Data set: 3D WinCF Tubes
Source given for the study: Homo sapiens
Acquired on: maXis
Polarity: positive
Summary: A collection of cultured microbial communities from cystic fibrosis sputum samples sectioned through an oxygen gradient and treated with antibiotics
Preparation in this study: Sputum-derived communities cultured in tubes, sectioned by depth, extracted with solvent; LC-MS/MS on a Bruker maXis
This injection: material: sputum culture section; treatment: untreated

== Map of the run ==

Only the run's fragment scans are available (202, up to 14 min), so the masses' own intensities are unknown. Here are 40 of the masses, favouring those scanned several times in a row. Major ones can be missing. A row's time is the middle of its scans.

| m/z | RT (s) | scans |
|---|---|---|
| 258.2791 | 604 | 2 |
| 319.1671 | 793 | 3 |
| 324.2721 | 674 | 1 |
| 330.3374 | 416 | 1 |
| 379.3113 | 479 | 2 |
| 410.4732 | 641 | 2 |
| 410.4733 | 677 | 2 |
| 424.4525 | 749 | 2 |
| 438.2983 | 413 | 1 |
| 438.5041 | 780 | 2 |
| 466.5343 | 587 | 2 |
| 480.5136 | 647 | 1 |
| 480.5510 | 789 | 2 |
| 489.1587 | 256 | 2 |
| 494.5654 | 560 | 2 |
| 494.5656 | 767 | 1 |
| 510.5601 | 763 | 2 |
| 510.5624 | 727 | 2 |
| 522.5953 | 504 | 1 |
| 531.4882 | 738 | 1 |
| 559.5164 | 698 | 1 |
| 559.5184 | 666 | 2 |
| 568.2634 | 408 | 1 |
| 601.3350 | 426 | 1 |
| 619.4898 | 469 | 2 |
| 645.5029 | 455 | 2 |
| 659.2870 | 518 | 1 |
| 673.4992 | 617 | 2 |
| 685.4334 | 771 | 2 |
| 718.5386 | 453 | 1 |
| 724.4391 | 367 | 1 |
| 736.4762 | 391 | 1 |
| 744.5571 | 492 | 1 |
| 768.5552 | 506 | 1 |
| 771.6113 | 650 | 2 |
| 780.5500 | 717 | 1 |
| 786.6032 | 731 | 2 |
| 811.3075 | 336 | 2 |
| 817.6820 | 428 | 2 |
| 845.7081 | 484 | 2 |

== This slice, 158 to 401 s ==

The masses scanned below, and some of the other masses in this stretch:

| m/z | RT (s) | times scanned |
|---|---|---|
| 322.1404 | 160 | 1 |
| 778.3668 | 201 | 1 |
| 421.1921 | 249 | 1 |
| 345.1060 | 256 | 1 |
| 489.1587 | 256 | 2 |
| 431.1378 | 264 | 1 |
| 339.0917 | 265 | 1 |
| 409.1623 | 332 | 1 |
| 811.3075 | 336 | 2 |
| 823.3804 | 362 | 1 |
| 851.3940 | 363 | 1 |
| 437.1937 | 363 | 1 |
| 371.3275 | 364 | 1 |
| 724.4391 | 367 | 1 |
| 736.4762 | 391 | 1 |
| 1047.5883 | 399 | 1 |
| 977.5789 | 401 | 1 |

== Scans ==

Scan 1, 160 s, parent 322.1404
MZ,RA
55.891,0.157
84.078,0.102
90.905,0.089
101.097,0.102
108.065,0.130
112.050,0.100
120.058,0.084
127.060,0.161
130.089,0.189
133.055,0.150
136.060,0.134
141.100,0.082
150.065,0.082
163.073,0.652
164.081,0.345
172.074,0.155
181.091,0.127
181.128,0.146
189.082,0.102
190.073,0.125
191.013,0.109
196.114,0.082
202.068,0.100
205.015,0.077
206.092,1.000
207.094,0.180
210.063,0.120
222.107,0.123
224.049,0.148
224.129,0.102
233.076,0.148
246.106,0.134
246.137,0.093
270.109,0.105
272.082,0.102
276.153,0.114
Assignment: Tentatively 3,N4-4-Oxo-2-hexenal-deoxycytidine, CCC(=O)Cc1cn2c(=O)n(C3CC(O)C(CO)O3)ccc2n1 or a related isomer (C15H19N3O5, [M+H]+). (p = 0.57).
Fragment ions: 101.097 C6H13O+; 108.065 C3H10NO3+; 112.050 C4H6N3O+; 136.060 C4H10NO4+; 150.065 C7H8N3O+; 164.081 C8H10N3O+; 172.074 C11H10NO+; 206.092 C10H12N3O2+; 222.107 C7H16N3O5+; 224.129 C12H18NO3+ loss of C3H2N2O2; 246.106 C9H16N3O5+ loss of C6H4; 270.109 C11H16N3O5+ loss of C4H4

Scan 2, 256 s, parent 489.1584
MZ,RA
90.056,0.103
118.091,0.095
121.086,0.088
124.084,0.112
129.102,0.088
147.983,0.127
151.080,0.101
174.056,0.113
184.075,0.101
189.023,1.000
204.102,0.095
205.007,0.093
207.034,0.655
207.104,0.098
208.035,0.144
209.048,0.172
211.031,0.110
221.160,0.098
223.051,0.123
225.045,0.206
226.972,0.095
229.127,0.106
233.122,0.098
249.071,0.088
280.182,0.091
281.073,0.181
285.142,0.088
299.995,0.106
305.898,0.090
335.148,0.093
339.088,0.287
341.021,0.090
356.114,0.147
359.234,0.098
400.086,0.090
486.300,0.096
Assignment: Reads as siloxane background ion. This scan alone may not settle the call. (p = 0.93)

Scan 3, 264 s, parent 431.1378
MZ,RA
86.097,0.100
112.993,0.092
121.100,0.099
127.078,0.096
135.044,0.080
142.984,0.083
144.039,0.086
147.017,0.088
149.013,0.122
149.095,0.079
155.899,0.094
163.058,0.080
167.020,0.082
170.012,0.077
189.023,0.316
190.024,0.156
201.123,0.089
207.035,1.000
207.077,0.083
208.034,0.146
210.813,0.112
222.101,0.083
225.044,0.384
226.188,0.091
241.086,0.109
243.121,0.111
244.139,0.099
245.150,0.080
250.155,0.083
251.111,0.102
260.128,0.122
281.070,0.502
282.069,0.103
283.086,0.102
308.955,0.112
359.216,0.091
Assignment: Fragments with one fitting formula: 86.097 C5H12N+. Candidate ion formulas, none certain: C20H23N4O5S+, score 0.20.

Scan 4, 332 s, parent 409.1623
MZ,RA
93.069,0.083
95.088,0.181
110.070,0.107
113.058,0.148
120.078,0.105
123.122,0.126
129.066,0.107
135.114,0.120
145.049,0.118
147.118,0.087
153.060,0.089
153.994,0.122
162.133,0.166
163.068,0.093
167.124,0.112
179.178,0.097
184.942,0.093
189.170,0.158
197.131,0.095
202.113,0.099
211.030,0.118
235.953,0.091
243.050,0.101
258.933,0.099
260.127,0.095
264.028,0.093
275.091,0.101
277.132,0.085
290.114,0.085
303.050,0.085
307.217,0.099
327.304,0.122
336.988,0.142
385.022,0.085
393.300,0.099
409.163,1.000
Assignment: Tentative composition C22H26NaO6+. This scan alone may not settle the call.

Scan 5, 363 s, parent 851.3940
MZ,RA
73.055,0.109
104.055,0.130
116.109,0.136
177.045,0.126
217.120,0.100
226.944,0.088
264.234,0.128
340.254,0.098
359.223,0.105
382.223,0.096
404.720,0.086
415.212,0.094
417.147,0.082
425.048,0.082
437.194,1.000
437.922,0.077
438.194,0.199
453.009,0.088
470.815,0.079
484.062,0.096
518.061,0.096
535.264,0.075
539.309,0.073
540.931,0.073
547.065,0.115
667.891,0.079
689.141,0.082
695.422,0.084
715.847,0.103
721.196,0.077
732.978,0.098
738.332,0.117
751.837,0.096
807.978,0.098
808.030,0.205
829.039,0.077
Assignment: Tentative composition C48H60NaO12+. This scan alone may not settle the call. (p = 0.77).
Fragment ions: 359.223 C22H31O4+

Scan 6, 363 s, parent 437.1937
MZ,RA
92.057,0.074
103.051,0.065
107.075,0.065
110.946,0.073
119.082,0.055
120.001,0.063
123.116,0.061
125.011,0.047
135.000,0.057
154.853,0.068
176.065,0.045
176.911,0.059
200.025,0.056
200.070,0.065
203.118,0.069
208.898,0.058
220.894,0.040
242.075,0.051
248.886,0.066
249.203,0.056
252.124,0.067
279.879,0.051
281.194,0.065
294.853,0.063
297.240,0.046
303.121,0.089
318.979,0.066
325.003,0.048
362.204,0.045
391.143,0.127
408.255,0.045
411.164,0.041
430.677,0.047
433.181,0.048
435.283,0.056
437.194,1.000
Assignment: Tentative composition C24H30NaO6+. This scan alone may not settle the call.

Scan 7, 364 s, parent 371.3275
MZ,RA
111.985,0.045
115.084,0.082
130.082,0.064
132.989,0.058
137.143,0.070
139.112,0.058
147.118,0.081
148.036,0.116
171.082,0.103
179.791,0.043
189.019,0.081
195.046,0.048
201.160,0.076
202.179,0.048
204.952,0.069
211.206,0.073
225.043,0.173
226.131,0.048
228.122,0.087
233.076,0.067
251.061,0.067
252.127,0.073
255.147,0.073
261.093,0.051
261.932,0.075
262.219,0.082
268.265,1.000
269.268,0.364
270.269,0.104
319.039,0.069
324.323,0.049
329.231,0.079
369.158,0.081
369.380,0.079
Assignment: Composition C21H43N2O3+; not identified further. This scan alone may not settle the call. (p = 0.96).
Fragment ions: 139.112 C9H15O+; 201.160 C10H21N2O2+; 202.179 C11H24NO2+; 211.206 C14H27O+; 268.265 C17H34NO+

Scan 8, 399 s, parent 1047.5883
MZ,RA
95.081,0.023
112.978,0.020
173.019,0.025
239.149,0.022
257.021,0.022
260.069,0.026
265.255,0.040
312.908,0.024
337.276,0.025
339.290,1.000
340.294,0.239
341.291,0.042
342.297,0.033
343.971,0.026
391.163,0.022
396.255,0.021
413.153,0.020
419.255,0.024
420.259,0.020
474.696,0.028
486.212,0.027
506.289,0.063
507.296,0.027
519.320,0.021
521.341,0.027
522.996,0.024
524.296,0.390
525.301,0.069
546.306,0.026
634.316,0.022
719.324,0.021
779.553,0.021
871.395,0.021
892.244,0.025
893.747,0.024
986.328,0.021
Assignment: Tentative composition C48H93N2O18P2+. (p = 0.58)

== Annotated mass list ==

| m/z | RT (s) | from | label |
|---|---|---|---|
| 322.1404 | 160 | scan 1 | tentatively 3,N4-4-Oxo-2-hexenal-deoxycytidine or an isomer, C15H19N3O5 [M+H]+ |
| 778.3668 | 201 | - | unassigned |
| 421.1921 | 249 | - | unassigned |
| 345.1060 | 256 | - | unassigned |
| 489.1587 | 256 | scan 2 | probably a siloxane background ion |
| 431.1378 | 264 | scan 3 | unassigned |
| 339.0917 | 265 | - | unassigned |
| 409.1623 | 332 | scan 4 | tentatively C22H26NaO6+ |
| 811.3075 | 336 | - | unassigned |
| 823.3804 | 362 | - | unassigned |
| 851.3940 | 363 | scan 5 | tentatively C48H60NaO12+ |
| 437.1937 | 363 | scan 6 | tentatively C24H30NaO6+ |
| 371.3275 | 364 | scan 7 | probably C21H43N2O3+ |
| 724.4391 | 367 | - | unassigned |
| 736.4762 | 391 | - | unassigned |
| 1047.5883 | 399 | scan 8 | tentatively C48H93N2O18P2+ |
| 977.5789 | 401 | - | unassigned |